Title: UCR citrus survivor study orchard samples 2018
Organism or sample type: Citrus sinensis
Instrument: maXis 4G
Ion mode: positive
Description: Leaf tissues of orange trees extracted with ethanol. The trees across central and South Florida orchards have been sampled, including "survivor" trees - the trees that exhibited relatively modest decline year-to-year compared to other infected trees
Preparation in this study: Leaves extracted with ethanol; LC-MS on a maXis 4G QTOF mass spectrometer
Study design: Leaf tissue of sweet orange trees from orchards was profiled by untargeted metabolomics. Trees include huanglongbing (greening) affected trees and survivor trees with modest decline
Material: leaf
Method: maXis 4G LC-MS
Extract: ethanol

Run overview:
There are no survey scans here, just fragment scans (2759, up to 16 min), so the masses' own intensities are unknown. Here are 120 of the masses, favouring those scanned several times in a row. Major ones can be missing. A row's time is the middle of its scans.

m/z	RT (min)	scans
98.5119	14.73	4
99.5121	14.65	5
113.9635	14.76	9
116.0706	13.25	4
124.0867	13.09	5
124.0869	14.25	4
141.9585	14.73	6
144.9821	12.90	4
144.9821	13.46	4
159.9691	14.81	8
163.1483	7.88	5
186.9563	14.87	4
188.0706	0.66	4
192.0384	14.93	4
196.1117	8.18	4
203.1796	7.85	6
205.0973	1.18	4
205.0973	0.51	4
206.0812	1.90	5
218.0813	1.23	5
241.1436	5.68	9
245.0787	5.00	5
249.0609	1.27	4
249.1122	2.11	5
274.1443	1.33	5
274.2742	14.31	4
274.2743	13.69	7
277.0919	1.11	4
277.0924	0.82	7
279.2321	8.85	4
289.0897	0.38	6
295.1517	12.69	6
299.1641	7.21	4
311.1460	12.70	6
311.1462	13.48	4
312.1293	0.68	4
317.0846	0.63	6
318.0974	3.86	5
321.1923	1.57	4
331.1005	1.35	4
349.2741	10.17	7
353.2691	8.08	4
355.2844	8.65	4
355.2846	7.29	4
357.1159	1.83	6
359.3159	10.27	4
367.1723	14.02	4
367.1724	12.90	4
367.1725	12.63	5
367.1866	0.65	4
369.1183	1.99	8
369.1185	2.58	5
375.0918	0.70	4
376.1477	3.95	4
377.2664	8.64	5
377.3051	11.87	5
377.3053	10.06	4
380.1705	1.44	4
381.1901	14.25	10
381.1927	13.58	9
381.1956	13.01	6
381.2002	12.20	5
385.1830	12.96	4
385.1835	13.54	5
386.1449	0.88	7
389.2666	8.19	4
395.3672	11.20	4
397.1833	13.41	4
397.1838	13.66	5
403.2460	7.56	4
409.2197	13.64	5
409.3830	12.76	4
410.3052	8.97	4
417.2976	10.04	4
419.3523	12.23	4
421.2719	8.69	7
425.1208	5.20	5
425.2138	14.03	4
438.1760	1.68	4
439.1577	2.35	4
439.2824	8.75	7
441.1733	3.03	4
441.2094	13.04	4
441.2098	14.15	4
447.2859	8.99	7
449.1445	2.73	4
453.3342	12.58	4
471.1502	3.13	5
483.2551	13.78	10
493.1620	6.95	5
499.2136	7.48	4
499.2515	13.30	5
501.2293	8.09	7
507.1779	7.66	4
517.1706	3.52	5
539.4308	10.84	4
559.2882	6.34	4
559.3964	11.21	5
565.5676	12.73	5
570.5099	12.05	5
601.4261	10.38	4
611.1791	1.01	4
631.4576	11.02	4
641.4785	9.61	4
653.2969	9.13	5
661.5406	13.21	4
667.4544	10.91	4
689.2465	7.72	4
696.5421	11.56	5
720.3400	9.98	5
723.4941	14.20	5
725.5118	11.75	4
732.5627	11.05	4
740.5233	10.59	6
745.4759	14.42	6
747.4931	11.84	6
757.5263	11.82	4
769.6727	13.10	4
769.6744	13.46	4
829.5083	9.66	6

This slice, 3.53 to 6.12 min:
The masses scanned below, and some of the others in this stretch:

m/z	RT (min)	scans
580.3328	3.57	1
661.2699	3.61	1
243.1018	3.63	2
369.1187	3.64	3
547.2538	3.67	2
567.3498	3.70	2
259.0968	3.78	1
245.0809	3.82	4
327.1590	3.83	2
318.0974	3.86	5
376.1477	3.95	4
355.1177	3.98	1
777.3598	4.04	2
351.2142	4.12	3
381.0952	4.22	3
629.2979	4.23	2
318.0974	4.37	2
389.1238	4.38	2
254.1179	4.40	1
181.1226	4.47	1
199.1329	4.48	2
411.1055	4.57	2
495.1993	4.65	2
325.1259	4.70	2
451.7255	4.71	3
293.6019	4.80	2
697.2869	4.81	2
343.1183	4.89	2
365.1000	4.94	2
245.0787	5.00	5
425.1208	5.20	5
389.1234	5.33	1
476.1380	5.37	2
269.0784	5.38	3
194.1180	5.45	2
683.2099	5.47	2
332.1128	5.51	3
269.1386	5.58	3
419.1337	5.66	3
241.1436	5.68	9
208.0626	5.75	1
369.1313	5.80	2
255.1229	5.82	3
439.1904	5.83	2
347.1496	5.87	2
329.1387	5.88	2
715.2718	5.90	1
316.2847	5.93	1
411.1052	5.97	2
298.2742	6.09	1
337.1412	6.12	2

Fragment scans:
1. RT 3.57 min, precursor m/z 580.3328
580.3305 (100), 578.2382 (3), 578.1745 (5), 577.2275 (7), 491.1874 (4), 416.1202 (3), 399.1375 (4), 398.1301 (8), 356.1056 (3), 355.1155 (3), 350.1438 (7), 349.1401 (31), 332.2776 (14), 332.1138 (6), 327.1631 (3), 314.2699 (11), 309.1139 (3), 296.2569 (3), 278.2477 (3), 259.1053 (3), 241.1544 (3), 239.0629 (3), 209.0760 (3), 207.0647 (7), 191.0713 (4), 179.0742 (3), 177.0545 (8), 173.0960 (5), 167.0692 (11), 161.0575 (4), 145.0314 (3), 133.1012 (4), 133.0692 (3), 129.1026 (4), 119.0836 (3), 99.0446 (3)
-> Ion formula C27H50NO12+; adduct and structure open. This scan alone may not settle the call.

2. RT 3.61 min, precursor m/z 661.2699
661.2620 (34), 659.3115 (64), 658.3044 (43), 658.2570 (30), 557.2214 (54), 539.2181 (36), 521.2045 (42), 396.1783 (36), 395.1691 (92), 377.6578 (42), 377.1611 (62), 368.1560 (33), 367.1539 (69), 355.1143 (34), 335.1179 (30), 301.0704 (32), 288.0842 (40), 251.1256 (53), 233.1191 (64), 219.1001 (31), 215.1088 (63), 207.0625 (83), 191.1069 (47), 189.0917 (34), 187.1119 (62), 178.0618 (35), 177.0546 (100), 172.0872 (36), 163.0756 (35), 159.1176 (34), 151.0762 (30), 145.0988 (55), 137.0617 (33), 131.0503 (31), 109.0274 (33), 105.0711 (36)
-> Ion formula C30H45O16+; adduct and structure open. This scan alone may not settle the call.

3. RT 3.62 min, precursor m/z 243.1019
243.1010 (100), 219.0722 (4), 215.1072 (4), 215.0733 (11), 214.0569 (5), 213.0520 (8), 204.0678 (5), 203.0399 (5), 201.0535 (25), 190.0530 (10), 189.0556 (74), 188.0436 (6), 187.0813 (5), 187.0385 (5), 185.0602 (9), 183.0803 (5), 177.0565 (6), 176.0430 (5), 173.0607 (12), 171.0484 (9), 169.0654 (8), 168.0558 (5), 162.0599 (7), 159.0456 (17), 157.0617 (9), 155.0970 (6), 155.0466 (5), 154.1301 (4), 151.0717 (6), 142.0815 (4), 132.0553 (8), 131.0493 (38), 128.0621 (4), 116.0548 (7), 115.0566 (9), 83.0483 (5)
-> Ion formula C15H15O3+; adduct and structure open. This scan alone may not settle the call.

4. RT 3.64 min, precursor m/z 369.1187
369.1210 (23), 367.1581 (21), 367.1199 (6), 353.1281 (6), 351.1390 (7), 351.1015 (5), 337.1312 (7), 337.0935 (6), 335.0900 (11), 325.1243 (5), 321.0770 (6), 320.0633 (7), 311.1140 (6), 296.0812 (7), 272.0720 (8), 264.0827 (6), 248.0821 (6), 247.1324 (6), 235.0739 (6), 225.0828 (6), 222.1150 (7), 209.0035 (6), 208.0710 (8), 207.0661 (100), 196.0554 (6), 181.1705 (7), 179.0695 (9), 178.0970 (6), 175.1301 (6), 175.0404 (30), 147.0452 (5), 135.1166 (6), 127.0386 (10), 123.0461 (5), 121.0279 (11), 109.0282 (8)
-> Ion formula C17H21O9+; adduct and structure open. This scan alone may not settle the call.

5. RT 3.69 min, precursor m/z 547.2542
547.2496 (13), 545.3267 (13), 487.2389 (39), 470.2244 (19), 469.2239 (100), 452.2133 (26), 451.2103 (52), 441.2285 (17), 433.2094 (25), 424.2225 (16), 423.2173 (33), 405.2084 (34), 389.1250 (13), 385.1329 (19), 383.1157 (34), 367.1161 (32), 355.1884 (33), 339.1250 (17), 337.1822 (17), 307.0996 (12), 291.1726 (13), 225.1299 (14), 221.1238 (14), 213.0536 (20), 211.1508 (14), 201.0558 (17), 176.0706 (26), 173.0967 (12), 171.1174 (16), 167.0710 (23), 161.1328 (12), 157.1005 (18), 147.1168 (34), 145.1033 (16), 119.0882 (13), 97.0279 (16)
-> Ion formula C29H39O10+; adduct and structure open. This scan alone may not settle the call.

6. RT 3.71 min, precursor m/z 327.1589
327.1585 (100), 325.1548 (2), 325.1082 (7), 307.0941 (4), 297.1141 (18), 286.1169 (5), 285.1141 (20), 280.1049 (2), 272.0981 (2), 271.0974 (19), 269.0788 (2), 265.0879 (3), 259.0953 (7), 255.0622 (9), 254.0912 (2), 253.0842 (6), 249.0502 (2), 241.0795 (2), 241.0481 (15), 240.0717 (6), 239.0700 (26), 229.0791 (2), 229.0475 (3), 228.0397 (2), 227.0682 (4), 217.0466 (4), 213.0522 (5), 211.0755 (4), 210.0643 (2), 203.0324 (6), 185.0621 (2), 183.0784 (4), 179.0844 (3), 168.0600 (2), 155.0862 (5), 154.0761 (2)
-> Ion formula C20H23O4+; adduct and structure open. This scan alone may not settle the call.

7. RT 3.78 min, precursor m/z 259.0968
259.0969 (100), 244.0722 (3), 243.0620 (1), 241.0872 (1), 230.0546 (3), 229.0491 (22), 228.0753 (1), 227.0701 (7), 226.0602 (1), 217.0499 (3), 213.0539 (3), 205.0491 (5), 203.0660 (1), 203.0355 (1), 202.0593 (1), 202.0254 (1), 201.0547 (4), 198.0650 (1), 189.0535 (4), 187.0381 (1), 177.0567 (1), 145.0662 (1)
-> Ion formula C15H15O4+; adduct and structure open. Estimated probability 1.00. Class: Coumarins and derivatives.
Peak assignments: 259.0969 C15H15O4+ precursor | 244.0722 C14H12O4+• | 229.0491 C13H9O4+ (C2H6 lost) | 227.0701 C14H11O3+ (CH4O lost) | 217.0499 C12H9O4+ (C3H6 lost) | 213.0539 C13H9O3+ (C2H6O lost) | 205.0491 C11H9O4+ (C4H6 lost) | 201.0547 C12H9O3+ (C3H6O lost) | 187.0381 C11H7O3+ (C4H8O lost)

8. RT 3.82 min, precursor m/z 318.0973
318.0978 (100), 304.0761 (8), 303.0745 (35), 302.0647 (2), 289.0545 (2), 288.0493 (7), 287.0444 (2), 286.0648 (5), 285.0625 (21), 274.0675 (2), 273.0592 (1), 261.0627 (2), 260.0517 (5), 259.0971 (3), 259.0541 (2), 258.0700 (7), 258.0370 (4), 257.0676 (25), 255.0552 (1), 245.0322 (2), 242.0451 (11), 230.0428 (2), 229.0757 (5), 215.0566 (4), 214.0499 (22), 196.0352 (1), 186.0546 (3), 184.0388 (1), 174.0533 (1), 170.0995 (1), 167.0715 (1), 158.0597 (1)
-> C16H16NO6+; most likely C16H15NO6 as [M+H]+. No structure assigned. Estimated probability 0.97.
Peak assignments: 318.0978 C16H16NO6+ precursor | 303.0745 C15H13NO6+• | 288.0493 C14H10NO6+ (C2H6 lost) | 285.0625 C15H11NO5+• | 259.0971 C15H15O4+ (CHNO2 lost) | 257.0676 C14H11NO4+• | 242.0451 C13H8NO4+ (C3H8O2 lost) | 215.0566 C12H9NO3+• | 214.0499 C12H8NO3+ (C4H8O3 lost) | 186.0546 C11H8NO2+ (C5H8O4 lost)

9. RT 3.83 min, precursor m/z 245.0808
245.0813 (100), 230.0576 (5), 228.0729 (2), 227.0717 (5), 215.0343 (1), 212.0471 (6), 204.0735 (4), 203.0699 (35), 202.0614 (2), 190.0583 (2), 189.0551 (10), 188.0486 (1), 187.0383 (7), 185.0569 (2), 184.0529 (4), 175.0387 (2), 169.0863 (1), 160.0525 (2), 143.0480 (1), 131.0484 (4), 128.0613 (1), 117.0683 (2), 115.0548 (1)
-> C14H13O4+; most likely C14H12O4 as [M+H]+. No structure assigned. Estimated probability 0.97.
Peak assignments: 245.0813 C14H13O4+ precursor | 230.0576 C13H10O4+• | 212.0471 C13H8O3+• | 203.0699 C12H11O3+ (C2H2O lost) | 189.0551 C11H9O3+ (C3H4O lost) | 187.0383 C11H7O3+ (C3H6O lost) | 175.0387 C10H7O3+ (C4H6O lost) | 131.0484 C9H7O+ (C5H6O3 lost) | 115.0548 C9H7+ (C5H6O4 lost)
Possible structures for C14H12O4 [M+H]+ (probability): 7-methoxy-8-[(E)-3-oxobut-1-enyl]chromen-2-one, COc1ccc2ccc(=O)oc2c1C=CC(C)=O (12%) | Suberenone, COc1cc2oc(=O)ccc2cc1C=CC(C)=O (7%) | none of these (81%)

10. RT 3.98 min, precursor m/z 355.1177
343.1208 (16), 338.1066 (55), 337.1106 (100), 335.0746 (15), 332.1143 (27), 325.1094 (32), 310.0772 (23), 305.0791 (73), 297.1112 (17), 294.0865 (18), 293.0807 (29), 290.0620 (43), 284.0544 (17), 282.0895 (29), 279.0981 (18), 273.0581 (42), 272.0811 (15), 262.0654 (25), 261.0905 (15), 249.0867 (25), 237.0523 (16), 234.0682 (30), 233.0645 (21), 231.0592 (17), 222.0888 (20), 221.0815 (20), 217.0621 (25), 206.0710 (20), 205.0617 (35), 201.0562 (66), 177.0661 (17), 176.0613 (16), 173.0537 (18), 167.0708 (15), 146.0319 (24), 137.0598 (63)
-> Tentative composition C20H19O6+.

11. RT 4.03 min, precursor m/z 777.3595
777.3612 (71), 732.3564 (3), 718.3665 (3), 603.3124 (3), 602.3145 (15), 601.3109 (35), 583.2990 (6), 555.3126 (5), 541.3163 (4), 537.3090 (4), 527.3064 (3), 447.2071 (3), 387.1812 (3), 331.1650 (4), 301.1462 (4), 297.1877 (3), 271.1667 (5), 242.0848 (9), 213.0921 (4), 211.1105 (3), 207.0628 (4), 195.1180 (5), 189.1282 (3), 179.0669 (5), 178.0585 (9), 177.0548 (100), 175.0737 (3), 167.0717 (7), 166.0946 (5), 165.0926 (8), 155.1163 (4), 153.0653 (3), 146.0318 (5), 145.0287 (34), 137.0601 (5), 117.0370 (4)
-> Tentative composition C42H53N2O12+. Estimated probability 0.58.
Peak assignments: 777.3612 C42H53N2O12+ precursor | 601.3109 C32H45N2O9+ (C10H8O3 lost) | 179.0669 C5H11N2O5+ | 177.0548 C10H9O3+ | 145.0287 C9H5O2+ | 137.0601 C8H9O2+

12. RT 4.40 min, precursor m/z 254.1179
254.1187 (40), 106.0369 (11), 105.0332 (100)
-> Ion formula C16H16NO2+; adduct and structure open. Estimated probability 0.98.
Peak assignments: 254.1187 C16H16NO2+ precursor | 105.0332 C7H5O+ (C9H11NO lost)

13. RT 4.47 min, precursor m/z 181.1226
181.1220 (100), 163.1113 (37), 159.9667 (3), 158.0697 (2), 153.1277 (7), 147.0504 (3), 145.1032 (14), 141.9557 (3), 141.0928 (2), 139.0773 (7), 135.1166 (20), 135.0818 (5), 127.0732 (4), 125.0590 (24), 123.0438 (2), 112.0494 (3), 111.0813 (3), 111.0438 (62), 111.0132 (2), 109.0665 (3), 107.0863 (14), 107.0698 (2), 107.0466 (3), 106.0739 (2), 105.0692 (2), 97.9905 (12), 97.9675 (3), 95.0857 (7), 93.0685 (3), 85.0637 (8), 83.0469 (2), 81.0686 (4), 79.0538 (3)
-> C11H17O2+; most likely C11H16O2 as [M+H]+. No structure assigned. Estimated probability 0.92.
Peak assignments: 181.1220 C11H17O2+ precursor | 163.1113 C11H15O+ (H2O lost) | 153.1277 C10H17O+ (CO lost) | 135.1166 C10H15+ (CH2O2 lost) | 125.0590 C7H9O2+ (C4H8 lost) | 123.0438 C7H7O2+ (C4H10 lost) | 111.0813 C7H11O+ (C4H6O lost) | 111.0438 C6H7O2+ (C5H10 lost) | 107.0863 C8H11+ (C3H6O2 lost) | 95.0857 C7H11+ (C4H6O2 lost) | 79.0538 C6H7+ (C5H10O2 lost)

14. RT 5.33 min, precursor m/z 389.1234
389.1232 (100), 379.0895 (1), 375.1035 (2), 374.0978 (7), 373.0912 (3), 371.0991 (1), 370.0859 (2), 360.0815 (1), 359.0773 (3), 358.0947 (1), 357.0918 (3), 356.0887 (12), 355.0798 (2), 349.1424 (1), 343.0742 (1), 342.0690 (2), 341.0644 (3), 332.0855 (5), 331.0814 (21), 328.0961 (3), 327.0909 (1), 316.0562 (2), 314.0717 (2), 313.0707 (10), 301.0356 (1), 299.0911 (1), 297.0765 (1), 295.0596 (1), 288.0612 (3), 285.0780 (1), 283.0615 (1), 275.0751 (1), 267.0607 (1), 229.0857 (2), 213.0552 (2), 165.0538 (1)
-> Artemetin, COc1ccc(-c2oc3cc(OC)c(OC)c(O)c3c(=O)c2OC)cc1OC or a close isomer (C20H20O8, [M+H]+). Estimated probability 0.98. Class: Flavonoids.
Peak assignments: 389.1232 C20H21O8+ precursor | 373.0912 C19H17O8+ (CH4 lost) | 356.0887 C19H16O7+• | 341.0644 C18H13O7+ | 331.0814 C17H15O7+ (C3H6O lost) | 313.0707 C17H13O6+ (C3H8O2 lost) | 297.0765 C17H13O5+ (C3H8O3 lost) | 295.0596 C17H11O5+ | 275.0751 C11H15O8+ (C9H6 lost) | 229.0857 C14H13O3+ (C6H8O5 lost) | 213.0552 C13H9O3+ (C7H12O5 lost)
Possible structures for C20H20O8 [M+H]+ (probability): Artemetin, COc1ccc(-c2oc3cc(OC)c(OC)c(O)c3c(=O)c2OC)cc1OC (21%) | none of these (79%)

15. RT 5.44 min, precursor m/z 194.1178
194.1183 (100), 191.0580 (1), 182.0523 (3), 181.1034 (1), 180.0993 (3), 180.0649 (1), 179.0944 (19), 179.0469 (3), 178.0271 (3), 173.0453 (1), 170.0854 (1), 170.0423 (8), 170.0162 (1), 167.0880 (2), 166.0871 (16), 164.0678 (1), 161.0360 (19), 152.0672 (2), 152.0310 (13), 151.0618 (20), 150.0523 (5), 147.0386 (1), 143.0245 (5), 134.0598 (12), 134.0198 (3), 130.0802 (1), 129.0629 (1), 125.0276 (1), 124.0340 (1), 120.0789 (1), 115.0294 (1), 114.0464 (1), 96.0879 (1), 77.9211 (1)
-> C11H16NO2+; most likely C11H15NO2 as [M+H]+. No structure assigned. Estimated probability 0.95.
Peak assignments: 194.1183 C11H16NO2+ precursor | 179.0944 C10H13NO2+• | 166.0871 C9H12NO2+ (C2H4 lost) | 151.0618 C8H9NO2+• | 134.0598 C8H8NO+ (C3H8O lost)
Possible structures for C11H15NO2 [M+H]+ (probability): Ethyl 4-(dimethylamino)benzoate, CCOC(=O)c1ccc(N(C)C)cc1 (43%) | none of these (57%)

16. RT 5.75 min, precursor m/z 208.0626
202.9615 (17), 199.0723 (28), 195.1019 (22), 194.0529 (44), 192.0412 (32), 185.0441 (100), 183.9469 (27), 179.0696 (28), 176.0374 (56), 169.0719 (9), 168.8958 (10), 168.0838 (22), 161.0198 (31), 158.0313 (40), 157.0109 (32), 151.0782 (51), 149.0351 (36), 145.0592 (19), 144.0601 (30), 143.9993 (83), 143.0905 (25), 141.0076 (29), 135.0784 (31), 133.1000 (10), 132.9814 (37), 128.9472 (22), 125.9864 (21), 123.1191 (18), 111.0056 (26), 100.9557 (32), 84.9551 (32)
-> Neutral losses: CH4O to 176.0374.

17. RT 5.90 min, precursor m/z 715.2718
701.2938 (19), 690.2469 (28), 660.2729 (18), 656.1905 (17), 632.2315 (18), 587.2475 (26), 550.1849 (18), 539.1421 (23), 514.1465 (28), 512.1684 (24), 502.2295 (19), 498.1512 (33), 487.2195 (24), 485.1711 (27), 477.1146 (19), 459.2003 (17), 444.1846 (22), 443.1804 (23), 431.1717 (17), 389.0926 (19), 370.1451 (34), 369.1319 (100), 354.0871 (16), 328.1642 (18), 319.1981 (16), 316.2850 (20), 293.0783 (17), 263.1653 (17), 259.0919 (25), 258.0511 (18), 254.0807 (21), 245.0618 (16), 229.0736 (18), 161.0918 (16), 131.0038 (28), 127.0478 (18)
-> Ion formula C38H44NaO12+; adduct and structure open. This scan alone may not settle the call.

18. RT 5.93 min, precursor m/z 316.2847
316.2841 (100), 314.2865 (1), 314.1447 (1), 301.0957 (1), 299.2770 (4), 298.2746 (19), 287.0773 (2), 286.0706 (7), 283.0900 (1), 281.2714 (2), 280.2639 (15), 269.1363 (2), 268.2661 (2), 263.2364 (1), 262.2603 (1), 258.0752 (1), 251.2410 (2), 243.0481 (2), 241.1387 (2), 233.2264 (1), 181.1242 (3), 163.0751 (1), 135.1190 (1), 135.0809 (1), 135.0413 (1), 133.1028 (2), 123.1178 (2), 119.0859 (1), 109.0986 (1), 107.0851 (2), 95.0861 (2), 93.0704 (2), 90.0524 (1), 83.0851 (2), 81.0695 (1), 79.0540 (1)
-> Ion formula C18H38NO3+; adduct and structure open. Estimated probability 0.98.
Peak assignments: 316.2841 C18H38NO3+ precursor | 298.2746 C18H36NO2+ (H2O lost) | 280.2639 C18H34NO+ (2 H2O lost) | 263.2364 C18H31O+ (2 H2O + NH3 lost) | 233.2264 C17H29+ | 135.0809 C9H11O+ | 119.0859 C9H11+ | 107.0851 C8H11+ | 95.0861 C7H11+ | 93.0704 C7H9+ | 83.0851 C6H11+ | 81.0695 C6H9+ | 79.0540 C6H7+
Possible structures for C18H37NO3 [M+H]+ (probability): Prosopine, CC(O)CCCCCCCCCCC1CCC(O)C(CO)N1 (20%) | none of these (80%)

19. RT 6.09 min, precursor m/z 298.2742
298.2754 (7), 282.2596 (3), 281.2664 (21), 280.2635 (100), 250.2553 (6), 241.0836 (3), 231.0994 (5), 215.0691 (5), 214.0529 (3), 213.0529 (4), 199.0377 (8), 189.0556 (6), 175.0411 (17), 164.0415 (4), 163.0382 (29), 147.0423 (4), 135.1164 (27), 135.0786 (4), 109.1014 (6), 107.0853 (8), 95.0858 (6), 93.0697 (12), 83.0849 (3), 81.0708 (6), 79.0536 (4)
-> Ion formula C18H36NO2+; adduct and structure open. Estimated probability 0.99.
Peak assignments: 298.2754 C18H36NO2+ precursor | 280.2635 C18H34NO+ (H2O lost) | 135.1164 C10H15+ | 109.1014 C8H13+ (C10H23NO2 lost) | 107.0853 C8H11+ | 95.0858 C7H11+ | 93.0697 C7H9+ | 79.0536 C6H7+

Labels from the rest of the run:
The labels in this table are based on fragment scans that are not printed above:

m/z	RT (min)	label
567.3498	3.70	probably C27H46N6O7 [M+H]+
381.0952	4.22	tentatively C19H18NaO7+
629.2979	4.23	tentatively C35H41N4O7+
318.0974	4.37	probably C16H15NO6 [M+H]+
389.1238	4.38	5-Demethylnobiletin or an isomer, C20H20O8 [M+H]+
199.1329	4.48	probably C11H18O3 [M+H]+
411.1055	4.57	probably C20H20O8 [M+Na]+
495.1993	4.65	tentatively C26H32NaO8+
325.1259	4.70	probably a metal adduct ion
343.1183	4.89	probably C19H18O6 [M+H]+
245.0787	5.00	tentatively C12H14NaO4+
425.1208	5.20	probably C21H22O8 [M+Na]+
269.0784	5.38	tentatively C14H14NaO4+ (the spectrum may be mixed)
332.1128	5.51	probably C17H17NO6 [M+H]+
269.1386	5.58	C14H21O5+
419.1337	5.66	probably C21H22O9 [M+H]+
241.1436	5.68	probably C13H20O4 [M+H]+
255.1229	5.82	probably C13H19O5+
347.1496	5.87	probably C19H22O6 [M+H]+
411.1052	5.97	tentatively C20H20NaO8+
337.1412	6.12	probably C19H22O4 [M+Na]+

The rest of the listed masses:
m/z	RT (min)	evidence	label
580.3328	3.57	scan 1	probably C27H50NO12+
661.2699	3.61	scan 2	probably C30H45O16+
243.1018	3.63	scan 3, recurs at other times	probably C15H15O3+ (perhaps background, or a peak's tail)
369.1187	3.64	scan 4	probably C17H21O9+
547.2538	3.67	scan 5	probably C29H39O10+
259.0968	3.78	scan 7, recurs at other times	C15H15O4+ (perhaps background, or a peak's tail)
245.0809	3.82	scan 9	probably C14H12O4 [M+H]+
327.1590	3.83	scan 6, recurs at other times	probably C20H23O4+ (perhaps background, or a peak's tail)
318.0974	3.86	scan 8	probably C16H15NO6 [M+H]+
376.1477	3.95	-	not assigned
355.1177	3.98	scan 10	tentatively C20H19O6+
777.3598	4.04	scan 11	tentatively C42H53N2O12+
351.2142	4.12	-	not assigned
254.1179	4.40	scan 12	C16H16NO2+
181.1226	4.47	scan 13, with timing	probably [M+H-H2O]+ of the molecule that gives 199.1329 (C11H18O3)
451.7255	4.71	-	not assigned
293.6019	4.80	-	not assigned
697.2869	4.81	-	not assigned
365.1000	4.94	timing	probably [M+Na]+ of the molecule that gives 343.1183 (C19H18O6)
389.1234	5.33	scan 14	Artemetin or an isomer, C20H20O8 [M+H]+
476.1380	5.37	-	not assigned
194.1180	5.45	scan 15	probably C11H15NO2 [M+H]+
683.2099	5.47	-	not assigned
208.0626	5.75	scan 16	not assigned
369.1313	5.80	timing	probably [M+Na]+ of the molecule that gives 347.1496 (C19H22O6)
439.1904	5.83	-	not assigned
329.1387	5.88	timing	probably [M+H-H2O]+ of the molecule that gives 347.1496 (C19H22O6)
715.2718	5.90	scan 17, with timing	probably [2M+Na]+ of the molecule that gives 347.1496 (C19H22O6)
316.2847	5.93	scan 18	C18H38NO3+
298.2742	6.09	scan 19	C18H36NO2+

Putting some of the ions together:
- At 4.48 min, 2 masses probably come from one molecule, C11H18O3: 199.1329 [M+H]+ and 181.1226 [M+H-H2O]+.
- At 4.89 min, 2 masses probably come from one molecule, C19H18O6: 343.1183 [M+H]+ and 365.1000 [M+Na]+.
- At 5.87 min, 4 masses probably come from one molecule, C19H22O6: 347.1496 [M+H]+, 369.1313 [M+Na]+, 329.1387 [M+H-H2O]+ and 715.2718 [2M+Na]+.